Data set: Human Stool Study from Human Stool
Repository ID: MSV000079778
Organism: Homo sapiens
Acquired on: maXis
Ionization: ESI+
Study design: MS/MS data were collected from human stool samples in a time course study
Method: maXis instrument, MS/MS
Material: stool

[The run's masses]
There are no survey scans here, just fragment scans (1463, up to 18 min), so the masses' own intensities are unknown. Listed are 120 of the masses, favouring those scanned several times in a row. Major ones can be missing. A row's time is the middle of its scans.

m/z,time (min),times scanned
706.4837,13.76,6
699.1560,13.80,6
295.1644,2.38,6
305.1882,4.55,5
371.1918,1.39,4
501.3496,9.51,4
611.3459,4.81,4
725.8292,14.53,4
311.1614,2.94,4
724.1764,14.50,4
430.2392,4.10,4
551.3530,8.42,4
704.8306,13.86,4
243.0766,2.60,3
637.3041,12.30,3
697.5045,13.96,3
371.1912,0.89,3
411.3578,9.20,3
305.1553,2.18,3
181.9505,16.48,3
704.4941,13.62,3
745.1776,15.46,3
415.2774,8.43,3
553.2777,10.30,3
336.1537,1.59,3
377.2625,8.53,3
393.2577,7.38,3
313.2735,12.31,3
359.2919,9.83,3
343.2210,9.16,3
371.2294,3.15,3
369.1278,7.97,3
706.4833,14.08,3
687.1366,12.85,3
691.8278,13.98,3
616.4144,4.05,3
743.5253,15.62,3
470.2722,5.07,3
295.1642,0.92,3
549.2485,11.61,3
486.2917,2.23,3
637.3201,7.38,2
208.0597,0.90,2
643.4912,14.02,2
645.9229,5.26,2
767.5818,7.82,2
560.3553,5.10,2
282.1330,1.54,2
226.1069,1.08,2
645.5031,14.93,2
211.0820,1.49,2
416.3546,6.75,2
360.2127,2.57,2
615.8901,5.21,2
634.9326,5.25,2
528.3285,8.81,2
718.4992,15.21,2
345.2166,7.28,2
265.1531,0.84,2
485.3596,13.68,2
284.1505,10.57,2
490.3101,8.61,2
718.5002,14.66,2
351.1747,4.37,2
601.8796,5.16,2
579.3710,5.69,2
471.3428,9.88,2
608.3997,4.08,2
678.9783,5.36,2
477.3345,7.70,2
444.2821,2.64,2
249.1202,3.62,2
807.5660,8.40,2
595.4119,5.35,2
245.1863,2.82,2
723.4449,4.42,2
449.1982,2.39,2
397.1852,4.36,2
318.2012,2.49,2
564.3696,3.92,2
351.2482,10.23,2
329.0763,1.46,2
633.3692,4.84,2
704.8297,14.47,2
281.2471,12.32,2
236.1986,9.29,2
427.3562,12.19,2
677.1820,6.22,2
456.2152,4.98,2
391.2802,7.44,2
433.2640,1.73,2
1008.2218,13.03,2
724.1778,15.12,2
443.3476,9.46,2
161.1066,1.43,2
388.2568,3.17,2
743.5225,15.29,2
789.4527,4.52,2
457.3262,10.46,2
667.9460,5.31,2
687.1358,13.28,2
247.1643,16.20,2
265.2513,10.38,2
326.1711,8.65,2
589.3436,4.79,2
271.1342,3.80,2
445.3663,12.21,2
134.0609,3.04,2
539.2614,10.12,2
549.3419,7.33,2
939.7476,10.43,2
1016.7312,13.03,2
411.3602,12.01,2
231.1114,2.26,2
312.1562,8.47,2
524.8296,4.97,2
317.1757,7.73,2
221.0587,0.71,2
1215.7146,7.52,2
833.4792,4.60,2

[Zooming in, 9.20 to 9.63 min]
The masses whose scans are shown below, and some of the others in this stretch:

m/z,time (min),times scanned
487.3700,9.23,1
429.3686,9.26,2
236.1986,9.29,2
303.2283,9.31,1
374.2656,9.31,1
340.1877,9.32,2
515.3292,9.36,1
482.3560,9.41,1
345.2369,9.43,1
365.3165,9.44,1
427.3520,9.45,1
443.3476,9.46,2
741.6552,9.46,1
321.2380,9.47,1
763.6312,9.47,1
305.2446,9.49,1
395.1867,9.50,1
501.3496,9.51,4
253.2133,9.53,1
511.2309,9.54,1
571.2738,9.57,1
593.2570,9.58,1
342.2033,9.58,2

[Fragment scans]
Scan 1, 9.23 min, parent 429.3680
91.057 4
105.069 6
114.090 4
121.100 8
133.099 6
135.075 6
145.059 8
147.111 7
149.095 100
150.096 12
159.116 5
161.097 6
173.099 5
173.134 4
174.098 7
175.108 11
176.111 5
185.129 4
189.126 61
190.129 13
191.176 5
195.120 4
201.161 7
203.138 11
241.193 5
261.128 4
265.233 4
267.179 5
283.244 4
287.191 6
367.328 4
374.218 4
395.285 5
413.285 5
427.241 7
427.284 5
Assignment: Best ion formula, uncertain: C29H49O2+. A better scan would help confirm this. Estimated probability 0.80.
Assigned peaks: 105.069 C8H9+; 121.100 C9H13+; 133.099 C10H13+; 149.095 C10H13O+; 159.116 C12H15+; 161.097 C11H13O+; 173.134 C13H17+; 189.126 C13H17O+; 201.161 C15H21+; 241.193 C18H25+ (loss of C11H24O2)

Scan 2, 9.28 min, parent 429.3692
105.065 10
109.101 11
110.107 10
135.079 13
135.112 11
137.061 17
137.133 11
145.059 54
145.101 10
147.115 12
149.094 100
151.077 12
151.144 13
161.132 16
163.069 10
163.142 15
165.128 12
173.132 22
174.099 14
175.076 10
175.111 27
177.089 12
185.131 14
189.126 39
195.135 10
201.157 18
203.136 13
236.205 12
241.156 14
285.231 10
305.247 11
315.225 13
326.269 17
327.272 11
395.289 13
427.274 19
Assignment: Best ion formula, uncertain: C29H49O2+. A better scan would help confirm this. Estimated probability 0.84.
Assigned peaks: 109.101 C8H13+; 135.079 C9H11O+; 137.061 C8H9O2+; 137.133 C10H17+; 145.101 C11H13+; 147.115 C11H15+; 149.094 C10H13O+; 151.077 C9H11O2+; 161.132 C12H17+; 165.128 C11H17O+; 173.132 C13H17+; 175.076 C11H11O2+; 175.111 C12H15O+; 177.089 C11H13O2+; 185.131 C14H17+; 189.126 C13H17O+; 195.135 C12H19O2+; 305.247 C20H33O2+ (loss of C9H16)

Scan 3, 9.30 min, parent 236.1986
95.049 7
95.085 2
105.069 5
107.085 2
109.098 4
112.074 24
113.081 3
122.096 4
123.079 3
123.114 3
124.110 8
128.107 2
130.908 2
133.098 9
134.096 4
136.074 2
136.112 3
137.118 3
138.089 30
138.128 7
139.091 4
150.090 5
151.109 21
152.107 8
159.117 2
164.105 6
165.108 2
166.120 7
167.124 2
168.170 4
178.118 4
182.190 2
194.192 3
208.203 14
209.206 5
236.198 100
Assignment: A weak lead: FA 10:2 amide of piperidine, C15H25NO, [M+H]+. A better scan would help confirm this. Estimated probability 0.53.
Assigned peaks: 95.049 C6H7O+ (loss of C9H19N); 95.085 C7H11+ (loss of C8H15NO); 105.069 C8H9+ (loss of C7H17NO); 107.085 C8H11+ (loss of C7H15NO); 112.074 C6H10NO+ (loss of C9H16); 122.096 C8H12N+ (loss of C7H14O); 123.079 C8H11O+ (loss of C7H15N); 124.110 C8H14N+ (loss of C7H12O); 128.107 C7H14NO+ (loss of C8H12); 134.096 C9H12N+ (loss of C6H14O); 136.074 C8H10NO+ (loss of C7H16); 136.112 C9H14N+ (loss of C6H12O); 138.089 C8H12NO+ (loss of C7H14); 138.128 C9H16N+ (loss of C6H10O); 150.090 C9H12NO+ (loss of C6H14); 152.107 C9H14NO+ (loss of C6H12); 159.117 C12H15+; 164.105 C10H14NO+ (loss of C5H12); 182.190 C12H24N+ (loss of C3H2O); 208.203 C14H26N+ (loss of CO); 236.198 precursor

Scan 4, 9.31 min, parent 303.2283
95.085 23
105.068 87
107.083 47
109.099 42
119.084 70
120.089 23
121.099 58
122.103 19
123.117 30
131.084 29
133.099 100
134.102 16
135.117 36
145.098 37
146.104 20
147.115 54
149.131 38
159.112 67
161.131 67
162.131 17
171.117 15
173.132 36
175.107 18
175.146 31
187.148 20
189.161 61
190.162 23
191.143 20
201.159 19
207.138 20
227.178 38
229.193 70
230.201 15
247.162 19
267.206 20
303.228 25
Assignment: Best ion formula, uncertain: C20H31O2+. A better scan would help confirm this. Estimated probability 0.74.
Assigned peaks: 95.085 C7H11+; 105.068 C8H9+ (loss of C12H22O2); 107.083 C8H11+ (loss of C12H20O2); 119.084 C9H11+ (loss of C11H20O2); 123.117 C9H15+ (loss of C11H16O2); 131.084 C10H11+ (loss of C10H20O2); 133.099 C10H13+ (loss of C10H18O2); 135.117 C10H15+ (loss of C10H16O2); 147.115 C11H15+ (loss of C9H16O2); 149.131 C11H17+ (loss of C9H14O2); 161.131 C12H17+ (loss of C8H14O2); 171.117 C13H15+ (loss of C7H16O2); 173.132 C13H17+ (loss of C7H14O2); 175.146 C13H19+ (loss of C7H12O2); 187.148 C14H19+ (loss of C6H12O2); 191.143 C13H19O+ (loss of C7H12O); 207.138 C13H19O2+ (loss of C7H12); 227.178 C17H23+ (loss of C3H8O2); 229.193 C17H25+ (loss of C3H6O2); 303.228 precursor

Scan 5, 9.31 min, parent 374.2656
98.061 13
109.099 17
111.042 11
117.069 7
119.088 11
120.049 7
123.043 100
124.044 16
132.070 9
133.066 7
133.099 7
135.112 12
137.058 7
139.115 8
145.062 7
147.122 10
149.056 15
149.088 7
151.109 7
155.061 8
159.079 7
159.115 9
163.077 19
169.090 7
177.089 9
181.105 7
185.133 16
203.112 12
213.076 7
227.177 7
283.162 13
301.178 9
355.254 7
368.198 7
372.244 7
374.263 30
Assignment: Best ion formula, uncertain: C23H36NO3+. A better scan would help confirm this. Estimated probability 0.79.
Assigned peaks: 98.061 C5H8NO+; 111.042 C6H7O2+; 117.069 C9H9+; 123.043 C7H7O2+; 133.066 C9H9O+; 133.099 C10H13+; 137.058 C8H9O2+; 159.079 C11H11O+; 159.115 C12H15+; 163.077 C10H11O2+; 177.089 C11H13O2+ (loss of C12H23NO); 185.133 C14H17+ (loss of C9H19NO3); 227.177 C17H23+ (loss of C6H13NO3); 301.178 C19H25O3+ (loss of C4H11N)

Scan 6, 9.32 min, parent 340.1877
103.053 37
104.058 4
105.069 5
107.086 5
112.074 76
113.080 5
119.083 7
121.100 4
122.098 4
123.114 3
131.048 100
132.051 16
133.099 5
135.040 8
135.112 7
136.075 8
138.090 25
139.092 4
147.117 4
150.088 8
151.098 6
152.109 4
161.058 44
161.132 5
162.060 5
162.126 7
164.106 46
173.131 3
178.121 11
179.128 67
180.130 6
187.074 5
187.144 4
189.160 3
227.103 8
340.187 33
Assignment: The ion is C21H26NO3+. Estimated probability 0.99. Class: Benzodioxoles.
Assigned peaks: 103.053 C8H7+; 105.069 C8H9+; 107.086 C8H11+; 112.074 C6H10NO+; 119.083 C9H11+; 131.048 C9H7O+; 133.099 C10H13+; 136.075 C8H10NO+; 138.090 C8H12NO+; 147.117 C11H15+ (loss of C10H11NO3); 161.058 C10H9O2+ (loss of C11H17NO); 161.132 C12H17+ (loss of C9H9NO3); 162.126 C11H16N+ (loss of C10H10O3); 164.106 C10H14NO+ (loss of C11H12O2); 178.121 C11H16NO+ (loss of C10H10O2); 187.074 C12H11O2+ (loss of C9H15NO); 340.187 precursor

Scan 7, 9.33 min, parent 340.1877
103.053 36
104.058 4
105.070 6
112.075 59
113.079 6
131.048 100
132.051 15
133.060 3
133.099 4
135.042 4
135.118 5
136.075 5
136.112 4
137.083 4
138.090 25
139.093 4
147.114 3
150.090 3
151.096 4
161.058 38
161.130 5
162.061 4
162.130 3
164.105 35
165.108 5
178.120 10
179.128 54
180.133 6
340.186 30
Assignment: The ion is C21H26NO3+. Estimated probability 0.99. Class: Benzodioxoles.
Assigned peaks: 103.053 C8H7+; 105.070 C8H9+; 112.075 C6H10NO+; 131.048 C9H7O+; 133.099 C10H13+; 136.075 C8H10NO+; 138.090 C8H12NO+; 161.058 C10H9O2+ (loss of C11H17NO); 164.105 C10H14NO+ (loss of C11H12O2); 178.120 C11H16NO+ (loss of C10H10O2); 340.186 precursor

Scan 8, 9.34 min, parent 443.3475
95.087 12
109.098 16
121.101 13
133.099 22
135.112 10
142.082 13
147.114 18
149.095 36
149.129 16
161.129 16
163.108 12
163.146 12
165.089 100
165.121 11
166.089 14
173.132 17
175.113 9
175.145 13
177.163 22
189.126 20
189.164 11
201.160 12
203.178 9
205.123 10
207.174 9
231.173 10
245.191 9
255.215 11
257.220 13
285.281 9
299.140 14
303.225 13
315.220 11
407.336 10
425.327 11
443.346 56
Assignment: Best ion formula, uncertain: C29H47O3+. A better scan would help confirm this.

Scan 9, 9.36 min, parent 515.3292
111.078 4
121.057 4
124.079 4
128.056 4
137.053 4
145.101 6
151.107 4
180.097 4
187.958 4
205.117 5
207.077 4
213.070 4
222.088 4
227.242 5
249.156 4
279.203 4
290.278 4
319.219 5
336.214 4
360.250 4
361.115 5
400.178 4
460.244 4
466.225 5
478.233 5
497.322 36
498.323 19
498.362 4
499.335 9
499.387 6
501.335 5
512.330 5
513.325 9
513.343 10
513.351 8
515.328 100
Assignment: Best ion formula, uncertain: C29H48NaO6+. A better scan would help confirm this.

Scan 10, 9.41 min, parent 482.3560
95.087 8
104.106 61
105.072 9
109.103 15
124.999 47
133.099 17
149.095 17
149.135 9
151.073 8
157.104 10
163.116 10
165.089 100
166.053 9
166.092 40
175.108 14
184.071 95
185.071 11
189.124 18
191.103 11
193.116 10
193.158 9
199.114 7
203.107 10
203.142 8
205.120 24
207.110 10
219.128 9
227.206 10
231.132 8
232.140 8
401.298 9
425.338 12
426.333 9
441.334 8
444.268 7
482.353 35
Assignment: Likely the lipid LPC O-16:0 (C24H52NO6P, [M+H]+). A better scan would help confirm this. Estimated probability 0.72.
Assigned peaks: 95.087 C7H11+; 104.106 C5H14NO+; 124.999 C2H6O4P+; 149.095 C10H13O+; 151.073 C9H11O2+; 165.089 C10H13O2+; 184.071 C5H15NO4P+; 193.158 C13H21O+; 203.107 C13H15O2+; 203.142 C14H19O+; 205.120 C13H17O2+; 425.338 C22H50O5P+ (loss of C2H3NO); 426.333 C21H49NO5P+ (loss of C3H4O); 441.334 C22H50O6P+ (loss of C2H3N)

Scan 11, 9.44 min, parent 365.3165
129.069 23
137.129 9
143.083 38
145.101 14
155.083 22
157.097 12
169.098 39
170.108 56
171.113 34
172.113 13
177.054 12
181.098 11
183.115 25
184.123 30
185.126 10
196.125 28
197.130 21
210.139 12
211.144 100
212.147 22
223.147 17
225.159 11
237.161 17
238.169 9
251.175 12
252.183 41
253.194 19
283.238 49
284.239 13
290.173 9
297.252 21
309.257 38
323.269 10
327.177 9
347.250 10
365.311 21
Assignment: Best ion formula, uncertain: C27H41+. A better scan would help confirm this.

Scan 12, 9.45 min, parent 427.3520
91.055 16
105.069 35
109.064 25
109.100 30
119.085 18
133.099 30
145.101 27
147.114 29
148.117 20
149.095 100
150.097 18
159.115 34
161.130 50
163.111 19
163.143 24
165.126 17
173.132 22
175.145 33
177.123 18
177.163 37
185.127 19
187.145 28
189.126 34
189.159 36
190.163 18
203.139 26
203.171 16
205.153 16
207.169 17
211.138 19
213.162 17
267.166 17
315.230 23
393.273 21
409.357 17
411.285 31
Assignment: Best ion formula, uncertain: C29H47O2+. A better scan would help confirm this. Estimated probability 0.72.
Assigned peaks: 91.055 C7H7+; 105.069 C8H9+; 109.064 C7H9O+; 109.100 C8H13+; 119.085 C9H11+; 133.099 C10H13+; 145.101 C11H13+; 149.095 C10H13O+; 159.115 C12H15+; 163.111 C11H15O+; 165.126 C11H17O+; 173.132 C13H17+; 177.163 C13H21+; 189.126 C13H17O+; 213.162 C16H21+; 315.230 C21H31O2+ (loss of C8H16)
Possible structures for C29H46O2 [M+H]+ (probability): 0.13 Cholesta-3,5-dien-3-ol acetate, CC(=O)OC1=CC2=CCC3C(CCC4(C)C(C(C)CCCC(C)C)CCC34)C2(C)CC1; 0.87 none of these

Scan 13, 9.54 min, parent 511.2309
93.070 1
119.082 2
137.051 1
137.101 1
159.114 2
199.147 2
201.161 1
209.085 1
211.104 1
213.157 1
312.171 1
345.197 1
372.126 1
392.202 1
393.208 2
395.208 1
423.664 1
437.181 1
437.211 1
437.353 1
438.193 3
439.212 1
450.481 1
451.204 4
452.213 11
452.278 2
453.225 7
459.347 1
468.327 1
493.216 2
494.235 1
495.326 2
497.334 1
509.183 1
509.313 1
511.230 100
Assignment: Best ion formula, uncertain: C27H36NaO8+. Estimated probability 0.80.
Assigned peaks: 93.070 C7H9+; 393.208 C25H29O4+; 451.204 C25H32NaO6+ (loss of C2H4O2); 493.216 C27H34NaO7+ (loss of H2O); 511.230 precursor

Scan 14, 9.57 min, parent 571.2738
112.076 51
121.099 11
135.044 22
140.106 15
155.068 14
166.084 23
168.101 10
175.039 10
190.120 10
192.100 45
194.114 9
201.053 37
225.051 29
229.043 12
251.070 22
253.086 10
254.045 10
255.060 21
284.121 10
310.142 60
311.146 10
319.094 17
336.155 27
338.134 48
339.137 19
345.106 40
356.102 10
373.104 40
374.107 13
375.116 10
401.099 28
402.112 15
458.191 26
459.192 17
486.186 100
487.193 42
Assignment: Ion C34H39N2O6+, likely [M+H]+ of C34H38N2O6; structure open. Estimated probability 0.83. Class: Benzodioxoles. A better scan would help confirm this.
Assigned peaks: 112.076 C6H10NO+; 121.099 C9H13+; 135.044 C8H7O2+; 140.106 C8H14NO+; 155.068 C8H11O3+; 166.084 C9H12NO2+; 168.101 C9H14NO2+; 175.039 C10H7O3+; 192.100 C11H14NO2+; 201.053 C12H9O3+; 229.043 C8H9N2O6+; 251.070 C16H11O3+; 253.086 C16H13O3+; 254.045 C14H8NO4+; 255.060 C10H11N2O6+; 310.142 C19H20NO3+; 338.134 C20H20NO4+; 345.106 C17H17N2O6+; 373.104 C23H17O5+ (loss of C11H22N2O); 401.099 C24H17O6+ (loss of C10H22N2); 458.191 C28H28NO5+ (loss of C6H11NO); 486.186 C29H28NO6+ (loss of C5H11N)
Possible structures for C34H38N2O6 [M+H]+ (probability): 0.23 O=C(C1C=CC(c2ccc3c(c2)OCO3)C(C=Cc2ccc3c(c2)OCO3)C1C(=O)N1CCCCC1)N1CCCCC1; 0.10 O=C(C1C=CC(c2ccc3c(c2)OCO3)C(C(=O)N2CCCCC2)C1C=Cc1ccc2c(c1)OCO2)N1CCCCC1; 0.04 Pipercyclobutanamide A(rel), O=C(C=CC1C(C=Cc2ccc3c(c2)OCO3)C(C(=O)N2CCCCC2)C1c1ccc2c(c1)OCO2)N1CCCCC1; 0.04 O=C(C=CC1C(c2ccc3c(c2)OCO3)C=CC(C(=O)N2CCCCC2)C1c1ccc2c(c1)OCO2)N1CCCCC1; 0.59 none of these

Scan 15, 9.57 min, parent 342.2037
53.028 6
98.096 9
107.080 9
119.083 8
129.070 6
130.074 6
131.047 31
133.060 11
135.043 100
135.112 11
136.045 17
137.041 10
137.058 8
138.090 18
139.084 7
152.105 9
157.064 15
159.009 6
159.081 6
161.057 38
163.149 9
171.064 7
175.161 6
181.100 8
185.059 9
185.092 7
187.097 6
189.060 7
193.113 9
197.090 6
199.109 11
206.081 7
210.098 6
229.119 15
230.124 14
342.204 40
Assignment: The ion is C21H28NO3+. Estimated probability 0.93.
Assigned peaks: 98.096 C6H12N+; 119.083 C9H11+; 129.070 C10H9+; 131.047 C9H7O+; 135.043 C8H7O2+; 137.058 C8H9O2+; 138.090 C8H12NO+; 157.064 C11H9O+ (loss of C10H19NO2); 159.081 C11H11O+ (loss of C10H17NO2); 163.149 C12H19+ (loss of C9H9NO3); 181.100 C14H13+ (loss of C7H15NO3); 185.059 C12H9O2+ (loss of C9H19NO); 199.109 C14H15O+ (loss of C7H13NO2); 206.081 C11H12NO3+ (loss of C10H16); 229.119 C15H17O2+ (loss of C6H11NO); 342.204 precursor

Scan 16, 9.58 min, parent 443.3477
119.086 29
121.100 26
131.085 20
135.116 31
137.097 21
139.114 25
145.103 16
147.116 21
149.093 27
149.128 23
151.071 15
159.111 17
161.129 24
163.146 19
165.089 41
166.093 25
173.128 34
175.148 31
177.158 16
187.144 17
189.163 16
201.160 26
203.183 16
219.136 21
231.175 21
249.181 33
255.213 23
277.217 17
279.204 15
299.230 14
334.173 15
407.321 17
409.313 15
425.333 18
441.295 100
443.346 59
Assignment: Best ion formula, uncertain: C29H47O3+.

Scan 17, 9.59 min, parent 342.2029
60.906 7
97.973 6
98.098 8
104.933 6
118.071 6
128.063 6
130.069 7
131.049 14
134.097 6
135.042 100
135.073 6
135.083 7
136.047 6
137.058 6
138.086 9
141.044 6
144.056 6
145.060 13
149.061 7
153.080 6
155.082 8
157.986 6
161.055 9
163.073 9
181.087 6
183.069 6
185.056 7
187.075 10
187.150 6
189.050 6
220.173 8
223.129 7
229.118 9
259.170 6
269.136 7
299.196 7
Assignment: The ion is C21H28NO3+. Estimated probability 0.93. Class: Benzodioxoles. A better scan would help confirm this.
Assigned peaks: 98.098 C6H12N+; 131.049 C9H7O+; 134.097 C9H12N+; 135.042 C8H7O2+; 137.058 C8H9O2+; 163.073 C10H11O2+ (loss of C11H17NO); 181.087 C10H13O3+ (loss of C11H15N); 187.075 C12H11O2+ (loss of C9H17NO); 259.170 C17H23O2+ (loss of C4H5NO); 299.196 C20H27O2+ (loss of HNCO)

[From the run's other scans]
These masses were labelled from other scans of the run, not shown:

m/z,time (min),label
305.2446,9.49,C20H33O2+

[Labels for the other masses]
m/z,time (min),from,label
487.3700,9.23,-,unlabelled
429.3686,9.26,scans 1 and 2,tentatively C29H49O2+
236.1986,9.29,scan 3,"tentatively FA 10:2 amide of piperidine, C15H25NO [M+H]+"
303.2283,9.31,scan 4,tentatively C20H31O2+
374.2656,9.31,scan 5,tentatively C23H36NO3+
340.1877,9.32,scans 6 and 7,C21H26NO3+
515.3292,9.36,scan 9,tentatively C29H48NaO6+
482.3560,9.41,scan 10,"likely LPC O-16:0, C24H52NO6P [M+H]+"
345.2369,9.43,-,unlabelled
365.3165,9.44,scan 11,tentatively C27H41+
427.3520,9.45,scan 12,tentatively C29H47O2+
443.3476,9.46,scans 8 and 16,tentatively C29H47O3+
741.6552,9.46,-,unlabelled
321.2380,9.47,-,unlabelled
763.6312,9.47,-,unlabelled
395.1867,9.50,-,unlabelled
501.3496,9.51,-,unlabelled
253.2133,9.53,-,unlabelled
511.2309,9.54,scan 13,tentatively C27H36NaO8+
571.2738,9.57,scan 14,probably C34H38N2O6 [M+H]+
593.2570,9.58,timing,probably [M+Na]+ of the molecule that gives 571.2738 (C34H38N2O6)
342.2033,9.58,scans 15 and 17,C21H28NO3+

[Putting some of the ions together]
- At 9.57 min, 2 masses probably come from one molecule, C34H38N2O6: 571.2738 [M+H]+ and 593.2570 [M+Na]+.